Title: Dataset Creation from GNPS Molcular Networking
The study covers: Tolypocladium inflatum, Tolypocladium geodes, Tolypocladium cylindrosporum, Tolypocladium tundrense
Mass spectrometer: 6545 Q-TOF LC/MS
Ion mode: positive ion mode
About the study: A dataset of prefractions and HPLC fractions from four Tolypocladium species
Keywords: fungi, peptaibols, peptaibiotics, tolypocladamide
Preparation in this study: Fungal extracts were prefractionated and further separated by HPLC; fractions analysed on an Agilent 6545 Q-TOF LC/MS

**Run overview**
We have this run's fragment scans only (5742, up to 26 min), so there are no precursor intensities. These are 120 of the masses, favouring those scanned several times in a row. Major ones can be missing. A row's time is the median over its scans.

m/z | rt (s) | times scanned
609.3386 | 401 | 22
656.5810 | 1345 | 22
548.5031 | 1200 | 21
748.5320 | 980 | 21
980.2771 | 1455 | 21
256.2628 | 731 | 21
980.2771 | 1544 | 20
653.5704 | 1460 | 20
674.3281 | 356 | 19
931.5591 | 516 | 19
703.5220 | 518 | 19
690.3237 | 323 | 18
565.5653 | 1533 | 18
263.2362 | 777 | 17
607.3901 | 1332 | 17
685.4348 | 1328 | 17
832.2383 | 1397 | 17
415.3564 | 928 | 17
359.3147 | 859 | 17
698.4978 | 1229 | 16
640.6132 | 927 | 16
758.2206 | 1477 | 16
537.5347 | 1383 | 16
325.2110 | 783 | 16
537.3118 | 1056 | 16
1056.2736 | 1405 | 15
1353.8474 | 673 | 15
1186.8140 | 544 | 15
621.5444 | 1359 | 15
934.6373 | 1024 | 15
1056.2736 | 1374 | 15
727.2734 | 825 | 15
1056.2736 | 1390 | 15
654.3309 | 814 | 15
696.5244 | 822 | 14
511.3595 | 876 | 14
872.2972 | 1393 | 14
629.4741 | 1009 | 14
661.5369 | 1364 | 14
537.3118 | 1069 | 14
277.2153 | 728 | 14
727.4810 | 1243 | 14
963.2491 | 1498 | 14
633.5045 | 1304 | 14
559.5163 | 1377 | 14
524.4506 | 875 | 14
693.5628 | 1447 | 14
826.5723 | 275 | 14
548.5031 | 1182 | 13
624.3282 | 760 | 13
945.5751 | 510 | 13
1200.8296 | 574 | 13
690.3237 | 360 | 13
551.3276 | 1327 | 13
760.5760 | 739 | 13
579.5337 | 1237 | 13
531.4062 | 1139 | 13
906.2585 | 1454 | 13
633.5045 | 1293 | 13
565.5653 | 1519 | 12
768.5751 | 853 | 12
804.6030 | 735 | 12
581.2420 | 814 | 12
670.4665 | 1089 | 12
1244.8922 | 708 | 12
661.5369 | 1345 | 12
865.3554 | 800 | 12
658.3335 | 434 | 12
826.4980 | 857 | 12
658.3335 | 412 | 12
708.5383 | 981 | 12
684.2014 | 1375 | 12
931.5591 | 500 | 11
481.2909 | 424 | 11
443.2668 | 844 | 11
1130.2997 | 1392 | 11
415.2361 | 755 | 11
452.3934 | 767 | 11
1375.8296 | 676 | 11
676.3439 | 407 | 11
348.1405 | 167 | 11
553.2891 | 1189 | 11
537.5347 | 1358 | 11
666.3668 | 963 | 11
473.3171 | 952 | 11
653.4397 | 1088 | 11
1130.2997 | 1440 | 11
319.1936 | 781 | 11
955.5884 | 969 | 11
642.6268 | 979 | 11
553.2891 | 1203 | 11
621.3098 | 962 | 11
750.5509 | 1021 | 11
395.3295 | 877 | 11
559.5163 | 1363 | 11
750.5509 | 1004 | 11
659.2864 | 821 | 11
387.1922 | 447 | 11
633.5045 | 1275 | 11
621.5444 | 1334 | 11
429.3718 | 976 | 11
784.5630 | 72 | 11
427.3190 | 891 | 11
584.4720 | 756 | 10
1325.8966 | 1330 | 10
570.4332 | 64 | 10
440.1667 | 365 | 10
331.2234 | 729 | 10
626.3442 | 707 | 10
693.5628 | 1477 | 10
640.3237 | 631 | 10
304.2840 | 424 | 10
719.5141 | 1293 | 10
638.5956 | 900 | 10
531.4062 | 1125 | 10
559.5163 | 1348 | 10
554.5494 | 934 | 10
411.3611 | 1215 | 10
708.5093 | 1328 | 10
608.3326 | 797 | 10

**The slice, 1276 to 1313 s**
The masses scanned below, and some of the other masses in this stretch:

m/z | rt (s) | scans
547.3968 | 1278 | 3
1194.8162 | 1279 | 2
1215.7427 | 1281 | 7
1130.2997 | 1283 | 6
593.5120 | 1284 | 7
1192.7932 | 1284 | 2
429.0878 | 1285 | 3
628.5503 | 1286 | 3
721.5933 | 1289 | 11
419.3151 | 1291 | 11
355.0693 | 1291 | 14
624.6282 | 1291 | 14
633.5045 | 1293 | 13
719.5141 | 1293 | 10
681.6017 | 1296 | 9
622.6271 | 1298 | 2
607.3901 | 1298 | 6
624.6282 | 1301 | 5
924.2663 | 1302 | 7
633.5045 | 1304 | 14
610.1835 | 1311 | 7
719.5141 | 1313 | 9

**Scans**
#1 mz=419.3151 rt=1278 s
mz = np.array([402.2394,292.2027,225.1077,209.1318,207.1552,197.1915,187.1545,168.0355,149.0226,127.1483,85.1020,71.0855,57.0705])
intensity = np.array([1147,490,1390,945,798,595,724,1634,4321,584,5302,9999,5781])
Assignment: Likely formula C26H42O4 ([M+H]+, ion C26H43O4+). Confidence 0.95.
Peak assignments:
- 57.0705 C4H9+
- 71.0855 C5H11+
- 85.1020 C6H13+
- 127.1483 C9H19+
- 149.0226 C8H5O3+
- 209.1318 C16H17+

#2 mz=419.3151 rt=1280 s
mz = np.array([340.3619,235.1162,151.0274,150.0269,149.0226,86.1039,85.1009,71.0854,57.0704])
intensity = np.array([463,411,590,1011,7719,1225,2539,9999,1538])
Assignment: Candidate ion formulas, none certain: C26H43O4+ 0.76. The first would be C26H42O4 as [M+H]+. Assuming C26H43O4+: assigned product ions: 149.0226 C8H5O3+, 85.1009 C6H13+, 71.0854 C5H11+, 57.0704 C4H9+. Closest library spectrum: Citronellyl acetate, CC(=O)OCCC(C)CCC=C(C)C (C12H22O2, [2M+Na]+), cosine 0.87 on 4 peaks; too weak to name it.

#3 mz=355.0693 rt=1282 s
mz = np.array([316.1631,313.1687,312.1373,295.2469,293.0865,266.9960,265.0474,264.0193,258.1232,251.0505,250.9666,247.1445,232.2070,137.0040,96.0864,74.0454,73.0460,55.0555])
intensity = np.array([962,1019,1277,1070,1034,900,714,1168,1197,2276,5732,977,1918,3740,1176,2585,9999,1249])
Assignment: Reads as siloxane background ion. A better scan would help confirm this. Confidence 0.93.

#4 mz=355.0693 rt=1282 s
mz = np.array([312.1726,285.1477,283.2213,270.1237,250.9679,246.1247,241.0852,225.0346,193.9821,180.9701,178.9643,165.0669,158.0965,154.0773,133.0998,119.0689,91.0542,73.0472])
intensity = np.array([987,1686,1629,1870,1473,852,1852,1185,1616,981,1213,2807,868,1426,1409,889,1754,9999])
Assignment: Reads as siloxane background ion. A better scan would help confirm this. Confidence 0.93.

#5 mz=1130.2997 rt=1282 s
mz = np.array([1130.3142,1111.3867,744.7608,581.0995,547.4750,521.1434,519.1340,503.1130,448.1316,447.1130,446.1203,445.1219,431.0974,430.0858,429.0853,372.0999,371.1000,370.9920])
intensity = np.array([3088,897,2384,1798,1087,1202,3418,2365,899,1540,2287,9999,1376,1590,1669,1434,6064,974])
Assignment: Reads as siloxane background ion. A better scan would help confirm this. Confidence 0.93.

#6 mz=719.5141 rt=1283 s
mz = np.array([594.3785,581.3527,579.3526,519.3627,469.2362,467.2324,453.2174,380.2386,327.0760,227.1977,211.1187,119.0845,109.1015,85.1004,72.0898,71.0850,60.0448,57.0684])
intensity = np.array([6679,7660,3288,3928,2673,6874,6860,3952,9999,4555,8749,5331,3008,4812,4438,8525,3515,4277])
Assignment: Tentative composition C46H72O4P+. A better scan would help confirm this.

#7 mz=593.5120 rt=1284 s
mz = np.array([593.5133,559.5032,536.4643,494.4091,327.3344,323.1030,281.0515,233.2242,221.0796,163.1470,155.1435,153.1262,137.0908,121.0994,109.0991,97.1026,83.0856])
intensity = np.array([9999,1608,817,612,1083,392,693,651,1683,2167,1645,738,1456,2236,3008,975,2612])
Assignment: Tentative composition C37H69O5+.

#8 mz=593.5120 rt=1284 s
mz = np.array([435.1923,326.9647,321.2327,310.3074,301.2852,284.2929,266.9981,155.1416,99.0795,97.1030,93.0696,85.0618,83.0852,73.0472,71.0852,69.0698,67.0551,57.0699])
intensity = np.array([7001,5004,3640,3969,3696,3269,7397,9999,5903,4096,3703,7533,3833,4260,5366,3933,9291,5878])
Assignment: Low-mass fragments fit 93.0696 C7H9+, 83.0852 C6H11+, 71.0852 C5H11+, 69.0698 C5H9+, 67.0551 C5H7+, 57.0699 C4H9+.

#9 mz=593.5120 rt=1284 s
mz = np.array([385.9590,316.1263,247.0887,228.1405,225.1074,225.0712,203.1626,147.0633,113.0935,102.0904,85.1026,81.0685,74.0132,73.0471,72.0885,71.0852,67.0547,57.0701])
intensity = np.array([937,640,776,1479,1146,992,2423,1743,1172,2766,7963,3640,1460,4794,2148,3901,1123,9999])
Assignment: Tentative composition C37H69O5+.

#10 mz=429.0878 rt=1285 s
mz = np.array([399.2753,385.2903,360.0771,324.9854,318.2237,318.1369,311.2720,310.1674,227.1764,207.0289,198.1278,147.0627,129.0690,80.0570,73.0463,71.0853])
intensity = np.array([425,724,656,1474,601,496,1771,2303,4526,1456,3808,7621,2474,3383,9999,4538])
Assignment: Reads as siloxane background ion. A better scan would help confirm this. Confidence 0.93.

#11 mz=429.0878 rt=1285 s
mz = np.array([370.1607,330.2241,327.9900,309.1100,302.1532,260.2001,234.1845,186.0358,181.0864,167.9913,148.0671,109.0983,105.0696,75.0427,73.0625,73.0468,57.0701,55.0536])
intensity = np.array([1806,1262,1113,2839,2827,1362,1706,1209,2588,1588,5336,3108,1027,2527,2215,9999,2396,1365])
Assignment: Reads as siloxane background ion. A better scan would help confirm this. Confidence 0.93.

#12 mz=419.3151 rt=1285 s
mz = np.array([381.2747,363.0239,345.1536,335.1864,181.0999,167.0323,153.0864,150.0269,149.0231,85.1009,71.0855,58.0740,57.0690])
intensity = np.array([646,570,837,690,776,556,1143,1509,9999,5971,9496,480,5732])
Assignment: Candidate ion formulas, none certain: C26H43O4+ 0.80. The first would be C26H42O4 as [M+H]+. Assuming C26H43O4+: fragment formulas: 181.0999 C14H13+, 149.0231 C8H5O3+, 85.1009 C6H13+, 71.0855 C5H11+, 57.0690 C4H9+. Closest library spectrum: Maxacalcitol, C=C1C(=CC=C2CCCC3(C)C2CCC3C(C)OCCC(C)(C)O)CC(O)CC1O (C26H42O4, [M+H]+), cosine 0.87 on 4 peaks; too weak to name it.

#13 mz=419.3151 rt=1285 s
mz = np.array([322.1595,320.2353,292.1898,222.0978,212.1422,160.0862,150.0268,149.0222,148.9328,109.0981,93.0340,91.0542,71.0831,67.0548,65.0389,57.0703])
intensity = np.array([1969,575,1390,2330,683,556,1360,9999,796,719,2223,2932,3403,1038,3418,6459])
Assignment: [M+H]+ of C26H42O4; a weak lead is Diisononyl phthalate, CC(C)CCCCCCOC(=O)c1ccccc1C(=O)OCCCCCCC(C)C or something close to it. Confidence 0.57.
Peak assignments:
- 57.0703 C4H9+
- 65.0389 C5H5+
- 67.0548 C5H7+
- 91.0542 C7H7+
- 93.0340 C6H5O+
- 149.0222 C8H5O3+

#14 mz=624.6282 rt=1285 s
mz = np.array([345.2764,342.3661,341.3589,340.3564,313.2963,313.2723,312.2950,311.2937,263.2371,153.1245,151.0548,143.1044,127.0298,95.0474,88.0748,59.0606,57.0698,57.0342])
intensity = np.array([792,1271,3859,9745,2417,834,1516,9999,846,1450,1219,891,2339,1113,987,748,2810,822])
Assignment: [M+H]+ of C40H81NO3; a weak lead is 2-[2-hydroxyethyl(octadecyl)amino]ethyl octadecanoate, CCCCCCCCCCCCCCCCCCN(CCO)CCOC(=O)CCCCCCCCCCCCCCCCC or something close to it. Confidence 0.66. Likely class: Fatty Acyls.
Peak assignments:
- 57.0342 C3H5O+
- 57.0698 C4H9+
- 88.0748 C4H10NO+
- 263.2371 C18H31O+
- 311.2937 C20H39O2+
- 313.2723 C19H37O3+
- 340.3564 C22H46NO+

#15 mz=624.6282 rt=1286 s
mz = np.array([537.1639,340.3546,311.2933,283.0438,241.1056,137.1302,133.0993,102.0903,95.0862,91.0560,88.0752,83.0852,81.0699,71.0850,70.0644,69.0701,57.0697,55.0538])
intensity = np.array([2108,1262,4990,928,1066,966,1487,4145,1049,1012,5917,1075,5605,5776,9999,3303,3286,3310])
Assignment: Ion formula C40H82NO3+; adduct and structure open. Confidence 0.99.
Ranked candidates for C40H81NO3 [M+H]+:
- 48% 2-[2-hydroxyethyl(octadecyl)amino]ethyl octadecanoate, CCCCCCCCCCCCCCCCCCN(CCO)CCOC(=O)CCCCCCCCCCCCCCCCC
- 52% other
Peak assignments:
- 55.0538 C4H7+
- 57.0697 C4H9+
- 69.0701 C5H9+
- 70.0644 C4H8N+
- 71.0850 C5H11+
- 81.0699 C6H9+
- 83.0852 C6H11+
- 88.0752 C4H10NO+
- 95.0862 C7H11+
- 102.0903 C5H12NO+
- 311.2933 C20H39O2+

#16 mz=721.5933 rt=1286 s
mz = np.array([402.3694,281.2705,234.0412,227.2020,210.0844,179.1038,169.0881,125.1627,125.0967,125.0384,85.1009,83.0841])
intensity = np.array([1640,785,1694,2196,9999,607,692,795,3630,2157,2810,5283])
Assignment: Low-mass fragments fit 125.0967 C8H13O+, 85.1009 C6H13+.

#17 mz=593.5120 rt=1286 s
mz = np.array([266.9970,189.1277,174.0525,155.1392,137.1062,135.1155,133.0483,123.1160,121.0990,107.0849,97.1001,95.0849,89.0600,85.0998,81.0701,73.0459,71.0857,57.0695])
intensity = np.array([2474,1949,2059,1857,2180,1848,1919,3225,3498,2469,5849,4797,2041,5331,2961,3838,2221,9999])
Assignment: Tentative composition C37H69O5+. Confidence 0.57.
Peak assignments:
- 57.0695 C4H9+
- 71.0857 C5H11+
- 81.0701 C6H9+
- 95.0849 C7H11+
- 97.1001 C7H13+
- 107.0849 C8H11+
- 123.1160 C9H15+
- 133.0483 C5H9O4+
- 189.1277 C13H17O+

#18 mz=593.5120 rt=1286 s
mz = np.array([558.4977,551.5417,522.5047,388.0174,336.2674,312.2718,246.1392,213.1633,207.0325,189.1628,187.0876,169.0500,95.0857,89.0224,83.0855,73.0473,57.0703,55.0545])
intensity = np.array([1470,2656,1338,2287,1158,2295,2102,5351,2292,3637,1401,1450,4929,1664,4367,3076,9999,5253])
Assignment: Low-mass fragments fit 95.0857 C7H11+, 89.0224 C3H5O3+, 83.0855 C6H11+, 57.0703 C4H9+, 55.0545 C4H7+.

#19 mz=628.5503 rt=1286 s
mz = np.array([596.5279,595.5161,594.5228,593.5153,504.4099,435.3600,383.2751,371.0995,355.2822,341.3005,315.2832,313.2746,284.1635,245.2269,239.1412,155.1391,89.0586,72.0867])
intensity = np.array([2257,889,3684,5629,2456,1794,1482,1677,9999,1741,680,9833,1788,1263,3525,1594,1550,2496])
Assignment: Ion formula C37H74NO6+; adduct and structure open. Confidence 1.00.
Peak assignments:
- 239.1412 C17H19O+
- 245.2269 C18H29+
- 313.2746 C19H37O3+
- 355.2822 C21H39O4+
- 593.5153 C37H69O5+
- 596.5279 C36H70NO5+

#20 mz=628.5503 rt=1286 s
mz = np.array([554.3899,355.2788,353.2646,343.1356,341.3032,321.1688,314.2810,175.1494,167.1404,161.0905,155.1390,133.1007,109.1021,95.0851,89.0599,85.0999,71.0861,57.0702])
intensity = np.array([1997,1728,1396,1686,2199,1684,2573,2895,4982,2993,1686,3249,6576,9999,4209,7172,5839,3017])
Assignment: Tentative composition C37H74NO6+.

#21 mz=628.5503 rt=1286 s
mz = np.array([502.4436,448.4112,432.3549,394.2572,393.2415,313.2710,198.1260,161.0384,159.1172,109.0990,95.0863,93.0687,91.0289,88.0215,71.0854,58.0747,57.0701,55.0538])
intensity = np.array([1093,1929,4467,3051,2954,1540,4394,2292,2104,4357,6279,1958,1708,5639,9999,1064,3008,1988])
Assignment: Tentative composition C37H74NO6+.

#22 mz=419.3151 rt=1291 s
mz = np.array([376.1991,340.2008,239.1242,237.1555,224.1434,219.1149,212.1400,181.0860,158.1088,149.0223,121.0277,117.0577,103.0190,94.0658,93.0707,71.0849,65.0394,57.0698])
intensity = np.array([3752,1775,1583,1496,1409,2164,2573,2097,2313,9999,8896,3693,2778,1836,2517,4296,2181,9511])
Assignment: Likely formula C26H42O4 ([M+H]+, ion C26H43O4+). Confidence 0.92. Likely class: Benzene and substituted derivatives.
Peak assignments:
- 57.0698 C4H9+
- 65.0394 C5H5+
- 71.0849 C5H11+
- 93.0707 C7H9+
- 121.0277 C7H5O2+
- 149.0223 C8H5O3+
- 158.1088 C12H14+•
- 181.0860 C10H13O3+

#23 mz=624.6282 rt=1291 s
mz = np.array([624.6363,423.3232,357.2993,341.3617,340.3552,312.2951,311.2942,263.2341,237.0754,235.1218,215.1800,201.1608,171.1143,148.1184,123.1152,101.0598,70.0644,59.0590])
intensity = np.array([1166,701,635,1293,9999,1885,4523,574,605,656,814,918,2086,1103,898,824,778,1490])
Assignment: Ion formula C40H82NO3+; adduct and structure open. Confidence 0.92.
Peak assignments:
- 70.0644 C4H8N+
- 101.0598 C5H9O2+
- 215.1800 C16H23+
- 311.2942 C20H39O2+
- 340.3552 C22H46NO+

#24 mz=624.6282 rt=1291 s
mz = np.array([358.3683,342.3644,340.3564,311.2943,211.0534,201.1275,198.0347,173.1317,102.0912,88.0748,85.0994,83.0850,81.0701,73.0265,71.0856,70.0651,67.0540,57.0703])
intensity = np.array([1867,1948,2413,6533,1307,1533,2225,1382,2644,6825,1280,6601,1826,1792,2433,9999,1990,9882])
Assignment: Ion formula C40H82NO3+; adduct and structure open. Confidence 0.99.
Ranked candidates for C40H81NO3 [M+H]+:
- 48% 2-[2-hydroxyethyl(octadecyl)amino]ethyl octadecanoate, CCCCCCCCCCCCCCCCCCN(CCO)CCOC(=O)CCCCCCCCCCCCCCCCC
- 52% other
Peak assignments:
- 57.0703 C4H9+
- 67.0540 C5H7+
- 70.0651 C4H8N+
- 71.0856 C5H11+
- 81.0701 C6H9+
- 83.0850 C6H11+
- 88.0748 C4H10NO+
- 102.0912 C5H12NO+
- 173.1317 C13H17+
- 311.2943 C20H39O2+
- 340.3564 C22H46NO+
- 358.3683 C22H48NO2+

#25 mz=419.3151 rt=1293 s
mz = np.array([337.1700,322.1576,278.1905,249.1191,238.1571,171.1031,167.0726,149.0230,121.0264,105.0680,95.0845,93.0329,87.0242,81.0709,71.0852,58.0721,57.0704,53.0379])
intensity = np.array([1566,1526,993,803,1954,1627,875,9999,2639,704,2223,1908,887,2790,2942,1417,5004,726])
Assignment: Likely formula C26H42O4 ([M+H]+, ion C26H43O4+). Confidence 0.93.
Ranked candidates for C26H42O4 [M+H]+:
- 6% Diisononyl phthalate, CC(C)CCCCCCOC(=O)c1ccccc1C(=O)OCCCCCCC(C)C
- 5% CC(C)CCCCCCCCOC(=O)c1ccccc1C(=O)OCCCCC(C)C
- 89% other
Peak assignments:
- 53.0379 C4H5+
- 57.0704 C4H9+
- 71.0852 C5H11+
- 93.0329 C6H5O+
- 95.0845 C7H11+
- 149.0230 C8H5O3+
- 238.1571 C14H22O3+•

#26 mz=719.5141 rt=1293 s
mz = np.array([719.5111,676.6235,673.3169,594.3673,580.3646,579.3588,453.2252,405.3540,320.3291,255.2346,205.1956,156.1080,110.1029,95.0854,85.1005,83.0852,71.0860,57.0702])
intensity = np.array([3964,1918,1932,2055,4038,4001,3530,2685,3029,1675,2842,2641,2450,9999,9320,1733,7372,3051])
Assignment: Low-mass fragments fit 95.0854 C7H11+, 85.1005 C6H13+, 83.0852 C6H11+, 71.0860 C5H11+, 57.0702 C4H9+.

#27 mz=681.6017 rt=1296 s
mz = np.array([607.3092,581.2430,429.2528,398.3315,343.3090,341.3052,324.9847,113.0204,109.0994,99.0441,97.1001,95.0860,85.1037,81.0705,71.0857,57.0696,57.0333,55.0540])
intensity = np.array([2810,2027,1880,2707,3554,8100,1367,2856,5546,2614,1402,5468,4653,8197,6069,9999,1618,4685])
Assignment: Ion formula C42H81O6+; adduct and structure open. Confidence 0.99.
Peak assignments:
- 55.0540 C4H7+
- 57.0333 C3H5O+
- 57.0696 C4H9+
- 71.0857 C5H11+
- 81.0705 C6H9+
- 95.0860 C7H11+
- 97.1001 C7H13+
- 99.0441 C5H7O2+
- 341.3052 C21H41O3+

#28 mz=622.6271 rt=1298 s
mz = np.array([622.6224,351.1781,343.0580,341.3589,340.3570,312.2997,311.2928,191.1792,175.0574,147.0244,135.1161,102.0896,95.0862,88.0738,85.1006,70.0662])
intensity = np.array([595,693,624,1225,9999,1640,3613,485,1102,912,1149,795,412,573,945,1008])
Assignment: Low-mass fragments fit 135.1161 C10H15+, 85.1006 C6H13+.

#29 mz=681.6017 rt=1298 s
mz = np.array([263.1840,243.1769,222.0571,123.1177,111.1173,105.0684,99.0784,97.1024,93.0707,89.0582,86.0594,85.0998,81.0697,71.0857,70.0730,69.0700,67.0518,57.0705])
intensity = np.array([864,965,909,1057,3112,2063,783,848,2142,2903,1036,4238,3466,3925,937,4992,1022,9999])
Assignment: Ion formula C42H81O6+; adduct and structure open. Confidence 0.95.
Peak assignments:
- 57.0705 C4H9+
- 69.0700 C5H9+
- 71.0857 C5H11+
- 81.0697 C6H9+
- 93.0707 C7H9+
- 111.1173 C8H15+
- 263.1840 C13H27O5+

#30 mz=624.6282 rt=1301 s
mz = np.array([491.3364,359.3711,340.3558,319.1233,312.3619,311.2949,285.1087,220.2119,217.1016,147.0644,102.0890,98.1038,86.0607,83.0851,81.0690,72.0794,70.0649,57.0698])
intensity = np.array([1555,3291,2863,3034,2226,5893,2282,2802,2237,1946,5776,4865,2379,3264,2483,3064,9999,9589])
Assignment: Ion formula C40H82NO3+; adduct and structure open. Confidence 0.95.
Peak assignments:
- 57.0698 C4H9+
- 81.0690 C6H9+
- 83.0851 C6H11+
- 311.2949 C20H39O2+
- 312.3619 C21H46N+
- 340.3558 C22H46NO+

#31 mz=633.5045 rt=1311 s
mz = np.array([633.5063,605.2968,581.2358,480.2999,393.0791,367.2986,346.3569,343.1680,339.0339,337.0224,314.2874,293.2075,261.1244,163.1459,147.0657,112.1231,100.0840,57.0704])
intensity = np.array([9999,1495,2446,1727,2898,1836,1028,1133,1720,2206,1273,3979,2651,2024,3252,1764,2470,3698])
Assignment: Tentative composition C34H69N2O8+. A better scan would help confirm this.

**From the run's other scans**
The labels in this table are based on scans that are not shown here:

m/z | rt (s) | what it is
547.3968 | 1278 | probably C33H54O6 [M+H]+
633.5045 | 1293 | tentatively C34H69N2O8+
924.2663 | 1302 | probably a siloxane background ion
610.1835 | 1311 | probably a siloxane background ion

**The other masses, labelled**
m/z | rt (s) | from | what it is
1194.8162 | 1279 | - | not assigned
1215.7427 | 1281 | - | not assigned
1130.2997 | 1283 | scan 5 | probably a siloxane background ion
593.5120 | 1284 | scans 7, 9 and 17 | tentatively C37H69O5+
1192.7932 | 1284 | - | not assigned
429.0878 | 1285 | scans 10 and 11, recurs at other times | probably a siloxane background ion (perhaps background, or a peak's tail)
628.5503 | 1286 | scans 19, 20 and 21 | C37H74NO6+
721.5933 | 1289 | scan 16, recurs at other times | not assigned (perhaps background, or a peak's tail)
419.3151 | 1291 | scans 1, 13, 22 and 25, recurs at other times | tentatively Diisononyl phthalate or an isomer, C26H42O4 [M+H]+, usually a lab contaminant (perhaps background, or a peak's tail)
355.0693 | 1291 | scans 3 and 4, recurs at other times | probably a siloxane background ion (perhaps background, or a peak's tail)
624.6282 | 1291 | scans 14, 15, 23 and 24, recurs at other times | tentatively 2-[2-hydroxyethyl(octadecyl)amino]ethyl octadecanoate or an isomer, C40H81NO3 [M+H]+, usually a lab contaminant (perhaps background, or a peak's tail)
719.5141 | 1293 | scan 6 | tentatively C46H72O4P+
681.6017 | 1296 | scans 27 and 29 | C42H81O6+
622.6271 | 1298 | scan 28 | not assigned
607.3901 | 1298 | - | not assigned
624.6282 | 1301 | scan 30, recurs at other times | C40H82NO3+ (perhaps background, or a peak's tail)
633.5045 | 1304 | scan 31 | tentatively C34H69N2O8+
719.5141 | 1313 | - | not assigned